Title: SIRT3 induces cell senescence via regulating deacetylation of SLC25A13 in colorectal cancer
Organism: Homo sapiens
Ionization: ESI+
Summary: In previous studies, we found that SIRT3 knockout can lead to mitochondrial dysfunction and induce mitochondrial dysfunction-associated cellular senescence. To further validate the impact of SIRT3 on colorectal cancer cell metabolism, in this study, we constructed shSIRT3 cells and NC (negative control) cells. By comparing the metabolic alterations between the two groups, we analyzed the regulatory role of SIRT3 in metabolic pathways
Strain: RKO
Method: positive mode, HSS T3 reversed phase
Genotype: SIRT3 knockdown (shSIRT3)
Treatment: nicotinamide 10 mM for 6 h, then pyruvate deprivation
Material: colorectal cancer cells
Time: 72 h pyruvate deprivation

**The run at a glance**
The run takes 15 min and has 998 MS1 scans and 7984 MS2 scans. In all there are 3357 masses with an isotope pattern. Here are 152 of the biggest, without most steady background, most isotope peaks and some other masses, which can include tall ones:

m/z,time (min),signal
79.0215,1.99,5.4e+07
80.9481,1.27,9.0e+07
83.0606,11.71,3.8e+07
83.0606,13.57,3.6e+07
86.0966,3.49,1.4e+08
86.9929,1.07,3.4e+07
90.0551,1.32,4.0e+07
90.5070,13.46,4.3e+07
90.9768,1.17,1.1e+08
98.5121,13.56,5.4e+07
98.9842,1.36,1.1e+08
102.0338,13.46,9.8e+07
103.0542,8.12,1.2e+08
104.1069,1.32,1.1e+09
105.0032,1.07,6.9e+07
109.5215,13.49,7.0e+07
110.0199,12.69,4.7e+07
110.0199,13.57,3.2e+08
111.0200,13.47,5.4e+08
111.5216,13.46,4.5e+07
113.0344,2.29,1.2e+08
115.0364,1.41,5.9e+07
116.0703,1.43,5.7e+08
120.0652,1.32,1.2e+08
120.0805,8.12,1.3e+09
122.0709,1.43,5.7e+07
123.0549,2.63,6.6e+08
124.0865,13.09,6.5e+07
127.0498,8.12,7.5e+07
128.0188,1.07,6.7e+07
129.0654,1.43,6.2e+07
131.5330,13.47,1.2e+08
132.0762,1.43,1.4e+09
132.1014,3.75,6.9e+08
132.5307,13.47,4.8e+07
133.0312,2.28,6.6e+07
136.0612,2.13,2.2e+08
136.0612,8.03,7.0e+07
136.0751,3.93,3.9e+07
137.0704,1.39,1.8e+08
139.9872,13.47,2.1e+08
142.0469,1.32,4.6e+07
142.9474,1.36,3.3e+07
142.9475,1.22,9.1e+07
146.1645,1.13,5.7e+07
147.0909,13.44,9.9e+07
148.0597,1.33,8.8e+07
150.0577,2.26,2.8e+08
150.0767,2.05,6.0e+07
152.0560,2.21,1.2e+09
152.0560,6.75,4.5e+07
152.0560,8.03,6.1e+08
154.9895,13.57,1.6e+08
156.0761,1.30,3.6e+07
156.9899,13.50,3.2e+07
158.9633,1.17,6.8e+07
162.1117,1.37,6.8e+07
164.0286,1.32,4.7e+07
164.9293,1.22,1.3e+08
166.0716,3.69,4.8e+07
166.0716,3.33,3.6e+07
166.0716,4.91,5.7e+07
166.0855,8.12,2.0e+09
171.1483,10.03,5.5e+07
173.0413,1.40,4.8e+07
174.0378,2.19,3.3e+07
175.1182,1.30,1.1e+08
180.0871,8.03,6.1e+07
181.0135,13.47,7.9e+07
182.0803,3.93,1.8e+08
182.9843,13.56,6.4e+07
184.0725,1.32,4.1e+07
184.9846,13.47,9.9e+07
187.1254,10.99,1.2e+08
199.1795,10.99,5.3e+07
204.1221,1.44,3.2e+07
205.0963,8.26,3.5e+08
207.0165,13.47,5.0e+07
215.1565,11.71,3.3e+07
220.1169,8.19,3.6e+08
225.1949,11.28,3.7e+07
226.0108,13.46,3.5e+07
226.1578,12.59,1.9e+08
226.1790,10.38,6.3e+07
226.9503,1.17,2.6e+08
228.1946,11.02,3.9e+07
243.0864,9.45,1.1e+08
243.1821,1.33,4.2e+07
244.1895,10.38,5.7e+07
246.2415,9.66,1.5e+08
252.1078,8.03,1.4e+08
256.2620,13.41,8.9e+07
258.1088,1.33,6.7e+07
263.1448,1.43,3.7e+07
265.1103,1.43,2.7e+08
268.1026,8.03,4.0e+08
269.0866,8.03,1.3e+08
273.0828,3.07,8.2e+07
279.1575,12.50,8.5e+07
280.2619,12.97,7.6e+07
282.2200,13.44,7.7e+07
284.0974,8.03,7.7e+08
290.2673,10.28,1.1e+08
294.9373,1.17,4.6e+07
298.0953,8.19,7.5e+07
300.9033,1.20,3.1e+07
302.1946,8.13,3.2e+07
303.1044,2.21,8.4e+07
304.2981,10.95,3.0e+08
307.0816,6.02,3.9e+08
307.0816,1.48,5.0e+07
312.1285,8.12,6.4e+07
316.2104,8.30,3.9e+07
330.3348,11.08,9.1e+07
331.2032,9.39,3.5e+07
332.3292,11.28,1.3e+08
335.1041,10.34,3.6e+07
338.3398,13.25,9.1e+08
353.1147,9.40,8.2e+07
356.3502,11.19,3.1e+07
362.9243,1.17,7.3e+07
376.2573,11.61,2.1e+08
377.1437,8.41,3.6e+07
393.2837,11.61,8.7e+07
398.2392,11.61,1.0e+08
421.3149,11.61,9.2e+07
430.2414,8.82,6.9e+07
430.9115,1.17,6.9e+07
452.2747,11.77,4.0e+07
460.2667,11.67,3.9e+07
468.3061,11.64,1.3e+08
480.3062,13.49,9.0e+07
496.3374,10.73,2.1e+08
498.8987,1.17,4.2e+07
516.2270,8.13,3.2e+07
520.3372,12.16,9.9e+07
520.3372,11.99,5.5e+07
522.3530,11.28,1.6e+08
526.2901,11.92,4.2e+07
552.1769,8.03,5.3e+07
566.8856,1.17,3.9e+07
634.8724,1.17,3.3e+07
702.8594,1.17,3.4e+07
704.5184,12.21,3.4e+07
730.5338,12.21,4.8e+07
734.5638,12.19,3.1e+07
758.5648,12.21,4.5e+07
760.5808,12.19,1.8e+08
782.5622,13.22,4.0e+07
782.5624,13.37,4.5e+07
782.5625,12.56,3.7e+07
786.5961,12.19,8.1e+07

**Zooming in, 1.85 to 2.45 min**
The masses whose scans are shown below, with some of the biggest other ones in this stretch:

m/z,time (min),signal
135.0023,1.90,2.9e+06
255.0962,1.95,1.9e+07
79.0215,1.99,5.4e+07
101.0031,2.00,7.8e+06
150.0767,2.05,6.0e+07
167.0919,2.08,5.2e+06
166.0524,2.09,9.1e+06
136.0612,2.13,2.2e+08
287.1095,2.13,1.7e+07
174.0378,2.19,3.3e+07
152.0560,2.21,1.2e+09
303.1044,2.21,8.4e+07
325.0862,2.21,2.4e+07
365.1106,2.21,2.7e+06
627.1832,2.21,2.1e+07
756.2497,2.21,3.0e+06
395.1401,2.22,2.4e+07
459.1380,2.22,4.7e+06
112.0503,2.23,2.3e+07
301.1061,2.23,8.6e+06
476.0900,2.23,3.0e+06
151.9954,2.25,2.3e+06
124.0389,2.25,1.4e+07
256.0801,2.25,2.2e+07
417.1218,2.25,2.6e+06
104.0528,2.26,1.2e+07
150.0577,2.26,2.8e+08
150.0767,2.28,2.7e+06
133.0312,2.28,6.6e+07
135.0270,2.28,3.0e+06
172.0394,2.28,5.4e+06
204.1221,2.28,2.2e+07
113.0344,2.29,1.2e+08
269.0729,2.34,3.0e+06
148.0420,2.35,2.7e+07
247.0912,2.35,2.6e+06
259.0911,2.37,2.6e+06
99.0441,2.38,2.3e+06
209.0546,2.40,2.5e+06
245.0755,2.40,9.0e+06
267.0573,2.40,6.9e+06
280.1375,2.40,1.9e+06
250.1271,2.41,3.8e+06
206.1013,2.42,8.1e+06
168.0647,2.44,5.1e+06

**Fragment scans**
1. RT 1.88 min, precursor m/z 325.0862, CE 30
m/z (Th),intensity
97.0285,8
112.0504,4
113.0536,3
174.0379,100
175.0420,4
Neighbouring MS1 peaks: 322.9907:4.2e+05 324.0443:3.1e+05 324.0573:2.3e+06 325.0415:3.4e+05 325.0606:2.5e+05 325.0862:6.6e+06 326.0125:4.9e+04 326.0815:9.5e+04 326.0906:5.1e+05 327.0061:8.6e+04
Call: Tentative composition C10H10N10NaO2+.
Peak formulas, by exact mass:
- 174.0379: C5H5N5NaO+ (C5H5N5O lost)

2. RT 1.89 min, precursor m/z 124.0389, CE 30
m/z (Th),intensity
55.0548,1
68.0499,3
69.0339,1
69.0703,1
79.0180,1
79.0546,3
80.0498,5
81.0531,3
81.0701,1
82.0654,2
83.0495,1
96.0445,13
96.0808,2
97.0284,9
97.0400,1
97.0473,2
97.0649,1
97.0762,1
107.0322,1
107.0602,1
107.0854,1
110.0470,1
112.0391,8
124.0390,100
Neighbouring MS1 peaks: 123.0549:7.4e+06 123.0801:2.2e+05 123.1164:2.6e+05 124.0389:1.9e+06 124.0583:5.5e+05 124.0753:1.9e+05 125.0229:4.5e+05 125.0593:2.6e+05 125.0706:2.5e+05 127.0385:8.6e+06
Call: Tentative composition C6H6NO2+.
Peak formulas, by exact mass:
- 124.0390: C6H6NO2+ (precursor)
- 97.0284: C5H5O2+ (HCN lost)
- 96.0445: C5H6NO+ (CO lost)
- 80.0498: C5H6N+ (CO2 lost)
- 79.0180: C5H3O+ (CH3NO lost)
- 69.0339: C4H5O+ (C2HNO lost)
- 68.0499: C4H6N+ (C2O2 lost)

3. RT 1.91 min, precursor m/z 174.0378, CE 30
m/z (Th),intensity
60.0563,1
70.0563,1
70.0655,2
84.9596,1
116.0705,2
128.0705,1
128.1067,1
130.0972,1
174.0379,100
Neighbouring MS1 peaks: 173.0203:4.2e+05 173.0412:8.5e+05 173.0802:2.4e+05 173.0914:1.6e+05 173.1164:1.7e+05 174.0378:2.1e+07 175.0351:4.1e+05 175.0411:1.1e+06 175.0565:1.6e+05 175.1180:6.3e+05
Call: The ion is C5H5N5NaO+. This ion alone may not settle the call.

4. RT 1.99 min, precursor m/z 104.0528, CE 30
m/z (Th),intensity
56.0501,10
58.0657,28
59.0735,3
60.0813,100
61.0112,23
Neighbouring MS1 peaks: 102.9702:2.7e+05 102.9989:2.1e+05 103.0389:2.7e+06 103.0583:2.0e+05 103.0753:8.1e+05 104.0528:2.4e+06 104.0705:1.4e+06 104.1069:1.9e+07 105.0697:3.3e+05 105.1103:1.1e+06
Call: Tentative composition C4H10NS+. Possibly formed in the source. The spectrum may be mixed.
Peak formulas, by exact mass:
- 61.0112: C2H5S+ (C2H5N lost)
- 60.0813: C3H10N+ (CS lost)
- 58.0657: C3H8N+ (CH2S lost)
- 56.0501: C3H6N+ (CH4S lost)

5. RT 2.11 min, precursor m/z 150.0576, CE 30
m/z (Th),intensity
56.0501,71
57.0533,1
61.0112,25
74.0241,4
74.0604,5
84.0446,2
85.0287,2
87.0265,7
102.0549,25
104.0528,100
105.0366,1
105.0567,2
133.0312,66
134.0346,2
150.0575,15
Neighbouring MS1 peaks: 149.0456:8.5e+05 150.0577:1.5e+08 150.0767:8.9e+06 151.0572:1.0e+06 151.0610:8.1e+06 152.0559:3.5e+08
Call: Putatively Methionine (C5H11NO2S, [M+H]+): CSCCC(N)C(=O)O.
Peak formulas, by exact mass:
- 150.0575: C5H12NO2S+ (precursor)
- 133.0312: C5H9O2S+ (NH3 lost)
- 105.0366: C4H9OS+ (CH3NO lost)
- 104.0528: C4H10NS+ (CH2O2 lost)
- 102.0549: C4H8NO2+ (CH4S lost)
- 87.0265: C4H7S+ (CH5NO2 lost)
- 85.0287: C4H5O2+
- 84.0446: C4H6NO+
- 74.0604: C3H8NO+ (C2H4OS lost)
- 74.0241: C2H4NO2+ (C3H8S lost)
- 61.0112: C2H5S+ (C3H7NO2 lost)
- 56.0501: C3H6N+ (C2H6O2S lost)

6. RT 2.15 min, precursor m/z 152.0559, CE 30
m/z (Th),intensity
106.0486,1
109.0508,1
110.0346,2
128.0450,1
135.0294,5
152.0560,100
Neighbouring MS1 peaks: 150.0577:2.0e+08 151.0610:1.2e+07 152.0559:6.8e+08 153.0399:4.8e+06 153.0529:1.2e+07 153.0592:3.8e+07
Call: This mass peaks at the same time as that of scan 3, and the two masses fit one molecule, C5H5N5O, as [M+Na]+ there and [M+H]+ here. So this ion is probably C5H6N5O+.
Peak formulas, by exact mass:
- 152.0560: C5H6N5O+ (precursor)
- 135.0294: C5H3N4O+ (NH3 lost)
- 110.0346: C4H4N3O+ (CH2N2 lost)
- 109.0508: C4H5N4+ (HNCO lost)

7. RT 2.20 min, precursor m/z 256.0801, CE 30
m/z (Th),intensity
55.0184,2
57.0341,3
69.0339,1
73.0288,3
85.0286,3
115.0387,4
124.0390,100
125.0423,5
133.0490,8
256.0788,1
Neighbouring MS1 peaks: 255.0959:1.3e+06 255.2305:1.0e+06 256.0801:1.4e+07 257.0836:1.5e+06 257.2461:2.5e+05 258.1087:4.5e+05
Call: [M]+ of C11H14NO6, probably ribosylnicotinic acid, O=C([O-])c1ccc[n+](C2OC(CO)C(O)C2O)c1.
Possible structures for C11H13NO6 [M]+ (probability):
- ribosylnicotinic acid, O=C([O-])c1ccc[n+](C2OC(CO)C(O)C2O)c1 0.83
- not listed 0.17
Peak formulas, by exact mass:
- 256.0788: C11H14NO6+ (precursor)
- 133.0490: C5H9O4+ from *C1OC(CO)C(O)C1O
- 124.0390: C6H6NO2+ from *[n+]1cccc(C(=O)[O-])c1

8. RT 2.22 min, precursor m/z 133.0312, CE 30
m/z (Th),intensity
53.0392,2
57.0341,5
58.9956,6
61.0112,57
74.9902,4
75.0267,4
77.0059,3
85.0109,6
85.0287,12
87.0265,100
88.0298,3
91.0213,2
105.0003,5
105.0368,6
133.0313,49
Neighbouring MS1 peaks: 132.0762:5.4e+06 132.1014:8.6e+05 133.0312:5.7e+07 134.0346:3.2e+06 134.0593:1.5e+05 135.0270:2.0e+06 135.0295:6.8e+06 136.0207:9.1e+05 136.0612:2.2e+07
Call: Appears at about the same time as scan 5, and together they fit one molecule, C5H11NO2S, as [M+H]+ there and [M+H-NH3]+ here. So this ion is probably C5H9O2S+.
Possible structures for C5H8O2S [M+H]+ (probability):
- 3-methylsulfanyloxolan-2-one, CSC1CCOC1=O 0.42
- not listed 0.58
Peak formulas, by exact mass:
- 133.0313: C5H9O2S+ (precursor)
- 105.0368: C4H9OS+ (CO lost)
- 105.0003: C3H5O2S+ (C2H4 lost)
- 87.0265: C4H7S+ (CH2O2 lost)
- 85.0287: C4H5O2+ (CH4S lost)
- 85.0109: C4H5S+ (CH4O2 lost)
- 61.0112: C2H5S+ (C3H4O2 lost)
- 58.9956: C2H3S+ (C3H6O2 lost)
- 57.0341: C3H5O+ (C2H4OS lost)

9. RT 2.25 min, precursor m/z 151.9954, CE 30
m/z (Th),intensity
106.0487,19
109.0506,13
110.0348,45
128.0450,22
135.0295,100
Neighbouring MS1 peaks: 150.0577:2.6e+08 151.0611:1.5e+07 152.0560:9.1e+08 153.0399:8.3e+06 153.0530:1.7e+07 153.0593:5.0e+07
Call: Not annotated. The spectrum may be mixed.

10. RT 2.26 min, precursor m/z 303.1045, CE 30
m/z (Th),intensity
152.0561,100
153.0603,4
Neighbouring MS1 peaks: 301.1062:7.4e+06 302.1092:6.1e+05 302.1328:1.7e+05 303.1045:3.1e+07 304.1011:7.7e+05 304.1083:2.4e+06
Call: This mass peaks at the same time as that of scan 1, and together they fit one molecule, C10H10N10O2, as [M+Na]+ there and [M+H]+ here. So this ion is probably C10H11N10O2+.
Peak formulas, by exact mass:
- 152.0561: C5H6N5O+ (C5H5N5O lost)

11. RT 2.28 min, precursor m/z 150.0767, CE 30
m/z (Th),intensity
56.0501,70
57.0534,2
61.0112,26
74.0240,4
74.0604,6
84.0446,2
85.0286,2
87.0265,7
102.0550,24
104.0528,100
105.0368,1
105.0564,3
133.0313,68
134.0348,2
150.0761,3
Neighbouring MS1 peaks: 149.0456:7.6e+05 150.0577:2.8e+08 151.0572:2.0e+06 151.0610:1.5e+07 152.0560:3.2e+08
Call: Tentative composition C6H8N5+. Some main peaks are unassigned, so the spectrum may be mixed. The spectrum may be mixed.

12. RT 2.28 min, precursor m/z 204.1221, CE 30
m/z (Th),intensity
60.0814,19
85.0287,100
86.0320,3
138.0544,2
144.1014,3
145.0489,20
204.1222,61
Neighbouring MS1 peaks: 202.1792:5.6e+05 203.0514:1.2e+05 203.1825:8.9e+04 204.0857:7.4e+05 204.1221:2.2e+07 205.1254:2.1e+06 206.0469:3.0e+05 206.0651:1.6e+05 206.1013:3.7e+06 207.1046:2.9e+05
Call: The ion is C9H18NO4+.
Peak formulas, by exact mass:
- 204.1222: C9H18NO4+ (precursor)
- 145.0489: C6H9O4+ (C3H9N lost)
- 85.0287: C4H5O2+ (C5H13NO2 lost)
- 60.0814: C3H10N+ (C6H8O4 lost)

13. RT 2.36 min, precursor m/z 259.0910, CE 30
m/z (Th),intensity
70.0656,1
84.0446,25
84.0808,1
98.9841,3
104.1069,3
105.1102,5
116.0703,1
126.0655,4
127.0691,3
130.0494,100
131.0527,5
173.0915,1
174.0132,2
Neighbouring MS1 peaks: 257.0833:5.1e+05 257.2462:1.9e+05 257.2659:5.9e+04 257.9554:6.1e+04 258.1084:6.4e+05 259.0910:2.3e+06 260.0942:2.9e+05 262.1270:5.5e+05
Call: The ion is C10H15N2O6+.
Peak formulas, by exact mass:
- 130.0494: C5H8NO3+ (C5H7NO3 lost)
- 84.0446: C4H6NO+ (C6H9NO5 lost)

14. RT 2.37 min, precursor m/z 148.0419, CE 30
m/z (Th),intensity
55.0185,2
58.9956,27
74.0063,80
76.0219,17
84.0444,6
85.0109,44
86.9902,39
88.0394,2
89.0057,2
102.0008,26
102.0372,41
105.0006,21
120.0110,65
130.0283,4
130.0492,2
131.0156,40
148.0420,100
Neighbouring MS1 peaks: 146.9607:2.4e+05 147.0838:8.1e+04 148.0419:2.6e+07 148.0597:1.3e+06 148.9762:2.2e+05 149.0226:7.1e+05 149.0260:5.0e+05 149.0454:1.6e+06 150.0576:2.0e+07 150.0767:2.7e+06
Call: The ion is C5H10NO2S+.
Peak formulas, by exact mass:
- 148.0420: C5H10NO2S+ (precursor)
- 131.0156: C5H7O2S+ (NH3 lost)
- 120.0110: C3H6NO2S+ (C2H4 lost)
- 105.0006: C3H5O2S+ (C2H5N lost)
- 102.0372: C4H8NS+ (CH2O2 lost)
- 102.0008: C3H4NOS+ (C2H6O lost)
- 86.9902: C3H3OS+ (C2H7NO lost)
- 85.0109: C4H5S+ (CH5NO2 lost)
- 84.0444: C4H6NO+ (CH4OS lost)
- 76.0219: C2H6NS+ (C3H4O2 lost)
- 74.0063: C2H4NS+ (C3H6O2 lost)
- 58.9956: C2H3S+ (C3H7NO2 lost)

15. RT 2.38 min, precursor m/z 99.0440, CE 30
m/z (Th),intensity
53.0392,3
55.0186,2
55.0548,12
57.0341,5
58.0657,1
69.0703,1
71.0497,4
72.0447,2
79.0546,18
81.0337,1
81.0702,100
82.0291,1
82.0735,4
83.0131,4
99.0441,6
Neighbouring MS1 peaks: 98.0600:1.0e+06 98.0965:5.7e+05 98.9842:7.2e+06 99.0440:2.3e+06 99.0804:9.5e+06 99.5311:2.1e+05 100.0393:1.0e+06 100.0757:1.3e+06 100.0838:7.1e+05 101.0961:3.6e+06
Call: C5H7O2+; most likely C5H6O2 as [M+H]+. No structure assigned. The spectrum may be mixed.

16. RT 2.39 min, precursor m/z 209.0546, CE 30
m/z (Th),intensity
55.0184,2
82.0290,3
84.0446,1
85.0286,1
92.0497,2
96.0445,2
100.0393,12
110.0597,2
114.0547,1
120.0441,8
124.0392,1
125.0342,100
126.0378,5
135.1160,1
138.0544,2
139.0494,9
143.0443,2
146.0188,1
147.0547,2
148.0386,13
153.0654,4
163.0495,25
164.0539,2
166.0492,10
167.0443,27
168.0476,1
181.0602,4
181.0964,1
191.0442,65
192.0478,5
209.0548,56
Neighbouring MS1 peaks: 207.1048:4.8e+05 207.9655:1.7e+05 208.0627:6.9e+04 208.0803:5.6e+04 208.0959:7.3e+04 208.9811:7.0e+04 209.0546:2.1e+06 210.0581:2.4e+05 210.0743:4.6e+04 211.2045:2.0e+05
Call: The ion is C9H9N2O4+.
Peak formulas, by exact mass:
- 209.0548: C9H9N2O4+ (precursor)
- 191.0442: C9H7N2O3+ (H2O lost)
- 167.0443: C7H7N2O3+ (C2H2O lost)
- 166.0492: C8H8NO3+ (HNCO lost)
- 163.0495: C8H7N2O2+ (CH2O2 lost)
- 148.0386: C8H6NO2+ (CH3NO2 lost)
- 139.0494: C6H7N2O2+ (C3H2O2 lost)
- 125.0342: C5H5N2O2+ (C4H4O2 lost)
- 120.0441: C7H6NO+ (C2H3NO3 lost)
- 100.0393: C4H6NO2+ (C5H3NO2 lost)

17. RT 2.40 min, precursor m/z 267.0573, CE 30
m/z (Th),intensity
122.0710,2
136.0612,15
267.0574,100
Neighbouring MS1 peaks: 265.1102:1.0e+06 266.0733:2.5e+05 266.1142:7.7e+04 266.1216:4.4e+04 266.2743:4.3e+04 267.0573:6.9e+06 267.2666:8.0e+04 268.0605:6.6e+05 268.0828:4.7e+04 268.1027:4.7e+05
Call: [M+Na]+ of C9H12N2O6, probably Pseudouridine, O=c1[nH]cc(C2OC(CO)C(O)C2O)c(=O)[nH]1. This ion alone may not settle the call.

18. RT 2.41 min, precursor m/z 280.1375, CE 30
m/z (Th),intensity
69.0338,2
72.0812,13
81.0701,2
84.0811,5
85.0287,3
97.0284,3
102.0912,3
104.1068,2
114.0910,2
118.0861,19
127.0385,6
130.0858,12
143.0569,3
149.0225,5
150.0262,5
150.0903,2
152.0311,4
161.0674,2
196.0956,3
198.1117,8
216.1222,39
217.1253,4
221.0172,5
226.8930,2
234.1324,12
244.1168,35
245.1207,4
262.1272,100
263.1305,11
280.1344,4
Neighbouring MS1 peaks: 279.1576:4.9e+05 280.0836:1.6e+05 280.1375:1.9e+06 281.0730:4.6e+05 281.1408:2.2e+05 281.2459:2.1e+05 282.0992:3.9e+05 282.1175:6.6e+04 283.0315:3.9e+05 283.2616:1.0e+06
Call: C11H22NO7+; most likely C11H21NO7 as [M+H]+. No structure assigned. Likely class: Carboxylic acids and derivatives.
Possible structures for C11H21NO7 [M+H]+ (probability):
- N-(1-Deoxy-1-fructosyl)valine, CC(C)C(NCC1(O)OC(CO)C(O)C1O)C(=O)O 0.16
- CC(C)C(NCC(=O)C(O)C(O)C(O)CO)C(=O)O 0.08
- N-(1-deoxy-fructopyranos-1-yl)-valine betaine, CC(C)C(NCC1(O)OCC(O)C(O)C1O)C(=O)O 0.07
- not listed 0.69
Peak formulas, by exact mass:
- 262.1272: C11H20NO6+ (H2O lost)
- 244.1168: C11H18NO5+ (2 H2O lost)
- 234.1324: C10H20NO5+ (CH2O2 lost)
- 216.1222: C10H18NO4+ (CH2O2 + H2O lost)
- 198.1117: C10H16NO3+
- 149.0225: C8H5O3+
- 130.0858: C6H12NO2+ (C5H10O5 lost)
- 127.0385: C6H7O3+
- 118.0861: C5H12NO2+ (C6H10O5 lost)
- 84.0811: C5H10N+ (C6H12O7 lost)
- 72.0812: C4H10N+

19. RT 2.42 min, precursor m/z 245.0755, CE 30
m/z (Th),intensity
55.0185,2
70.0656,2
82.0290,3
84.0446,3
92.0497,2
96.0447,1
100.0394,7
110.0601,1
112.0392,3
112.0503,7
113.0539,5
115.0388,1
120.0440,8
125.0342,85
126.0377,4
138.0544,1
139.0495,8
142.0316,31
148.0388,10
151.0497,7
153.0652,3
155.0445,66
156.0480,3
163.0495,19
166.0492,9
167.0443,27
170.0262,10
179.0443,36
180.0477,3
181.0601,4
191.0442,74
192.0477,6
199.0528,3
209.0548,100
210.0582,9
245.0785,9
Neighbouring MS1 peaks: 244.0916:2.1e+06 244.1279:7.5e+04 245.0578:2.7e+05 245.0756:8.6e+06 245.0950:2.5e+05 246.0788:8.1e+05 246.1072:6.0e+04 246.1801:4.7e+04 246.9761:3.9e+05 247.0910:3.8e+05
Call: Comes out with scan 17, and together they fit one molecule, C9H12N2O6, as [M+Na]+ there and [M+H]+ here. C9H12N2O6, seen as [M+H]+. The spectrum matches Pseudouridine, [nH]1c(=O)[nH]cc(C2OC(CO)C(O)C2O)c1=O (MSI level 2).
Peak formulas, by exact mass:
- 245.0785: C9H13N2O6+ (precursor)
- 209.0548: C9H9N2O4+ (2 H2O lost)
- 191.0442: C9H7N2O3+ (3 H2O lost)
- 181.0601: C8H9N2O3+ (CH2O2 + H2O lost)
- 179.0443: C8H7N2O3+
- 167.0443: C7H7N2O3+ (C2H6O3 lost)
- 166.0492: C8H8NO3+ (CH5NO3 lost)
- 163.0495: C8H7N2O2+
- 155.0445: C6H7N2O3+ (C3H6O3 lost)
- 153.0652: C7H9N2O2+ (C2H4O4 lost)
- 151.0497: C7H7N2O2+ (C2H6O4 lost)
- 148.0388: C8H6NO2+
- 139.0495: C6H7N2O2+ (C3H6O4 lost)
- 138.0544: C7H8NO2+ (C2H5NO4 lost)
- 125.0342: C5H5N2O2+ (C4H8O4 lost)
- 120.0440: C7H6NO+ (C2H7NO5 lost)
- 112.0392: C5H6NO2+ (C4H7NO4 lost)
- 110.0601: C6H8NO+ (C3H5NO5 lost)
- 100.0394: C4H6NO2+ (C5H7NO4 lost)
- 96.0447: C5H6NO+ (C4H7NO5 lost)
- 92.0497: C6H6N+ (C3H7NO6 lost)
- 84.0446: C4H6NO+ (C5H7NO5 lost)
- 82.0290: C4H4NO+ (C5H9NO5 lost)
- 55.0185: C3H3O+ (C6H10N2O5 lost)

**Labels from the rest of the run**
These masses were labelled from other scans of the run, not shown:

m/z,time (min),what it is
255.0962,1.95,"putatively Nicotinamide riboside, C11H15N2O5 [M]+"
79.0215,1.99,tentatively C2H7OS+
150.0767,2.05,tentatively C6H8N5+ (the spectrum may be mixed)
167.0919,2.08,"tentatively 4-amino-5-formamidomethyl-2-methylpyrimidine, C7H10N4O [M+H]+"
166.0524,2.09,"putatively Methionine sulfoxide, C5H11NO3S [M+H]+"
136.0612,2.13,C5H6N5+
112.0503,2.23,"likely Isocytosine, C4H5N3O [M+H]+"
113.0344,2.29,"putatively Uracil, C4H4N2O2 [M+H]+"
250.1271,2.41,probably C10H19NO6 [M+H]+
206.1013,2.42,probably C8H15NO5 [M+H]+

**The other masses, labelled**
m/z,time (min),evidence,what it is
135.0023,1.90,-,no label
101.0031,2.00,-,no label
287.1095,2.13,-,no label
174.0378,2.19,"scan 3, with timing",probably [M+Na]+ of the molecule that gives 152.0560 (C5H5N5O)
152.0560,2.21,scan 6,"C5H6N5O+, which with 174.0378, 303.1044 and 325.0862 fits [M+H]+ of C5H5N5O"
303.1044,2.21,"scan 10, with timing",probably [2M+H]+ of the molecule that gives 152.0560 (C5H5N5O)
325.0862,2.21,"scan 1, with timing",probably [2M+Na]+ of the molecule that gives 152.0560 (C5H5N5O)
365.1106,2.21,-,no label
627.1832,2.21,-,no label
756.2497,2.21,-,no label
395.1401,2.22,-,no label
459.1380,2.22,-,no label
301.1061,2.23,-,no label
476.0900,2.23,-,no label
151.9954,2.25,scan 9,no label
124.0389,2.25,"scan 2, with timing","C6H6NO2+, probably an in-source fragment of the molecule that gives 256.0801 (likely ribosylnicotinic acid)"
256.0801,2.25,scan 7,"likely ribosylnicotinic acid, C11H14NO6 [M]+"
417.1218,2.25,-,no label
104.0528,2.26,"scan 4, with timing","C4H10NS+, probably an in-source fragment of the molecule that gives 150.0577 (putatively Methionine)"
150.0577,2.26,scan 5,"putatively Methionine, C5H11NO2S [M+H]+"
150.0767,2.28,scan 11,tentatively C6H8N5+ (the spectrum may be mixed)
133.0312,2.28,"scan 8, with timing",probably [M+H-NH3]+ of the molecule that gives 150.0577 (putatively Methionine)
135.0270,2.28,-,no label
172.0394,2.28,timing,probably [M+Na]+ of the molecule that gives 150.0577 (putatively Methionine)
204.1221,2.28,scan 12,C9H18NO4+
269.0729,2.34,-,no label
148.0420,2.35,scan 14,C5H10NO2S+
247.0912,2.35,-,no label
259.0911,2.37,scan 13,C10H15N2O6+
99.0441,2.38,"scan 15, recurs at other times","probably C5H6O2 [M+H]+ (the spectrum may be mixed) (perhaps background, or a peak's tail)"
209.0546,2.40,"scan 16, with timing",probably [M+H-2H2O]+ of the molecule that gives 245.0755 (putatively Pseudouridine)
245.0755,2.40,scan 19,"putatively Pseudouridine, C9H12N2O6 [M+H]+"
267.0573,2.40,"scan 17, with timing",probably [M+Na]+ of the molecule that gives 245.0755 (putatively Pseudouridine)
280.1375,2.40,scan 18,probably C11H21NO7 [M+H]+
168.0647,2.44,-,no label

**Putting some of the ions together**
- At 2.21 min, 4 masses probably come from one molecule, C5H5N5O: 152.0560 [M+H]+, 174.0378 [M+Na]+, 303.1044 [2M+H]+ and 325.0862 [2M+Na]+.
- At 2.25 min, 2 masses probably come from one molecule, likely ribosylnicotinic acid (C11H14NO6): 256.0801 [M]+ and 124.0389 fragment.
- At 2.26 min, 4 masses probably come from one molecule, putatively Methionine (C5H11NO2S): 150.0577 [M+H]+, 172.0394 [M+Na]+, 133.0312 [M+H-NH3]+ and 104.0528 fragment.
- At 2.40 min, 3 masses probably come from one molecule, putatively Pseudouridine (C9H12N2O6): 245.0755 [M+H]+, 267.0573 [M+Na]+ and 209.0546 [M+H-2H2O]+.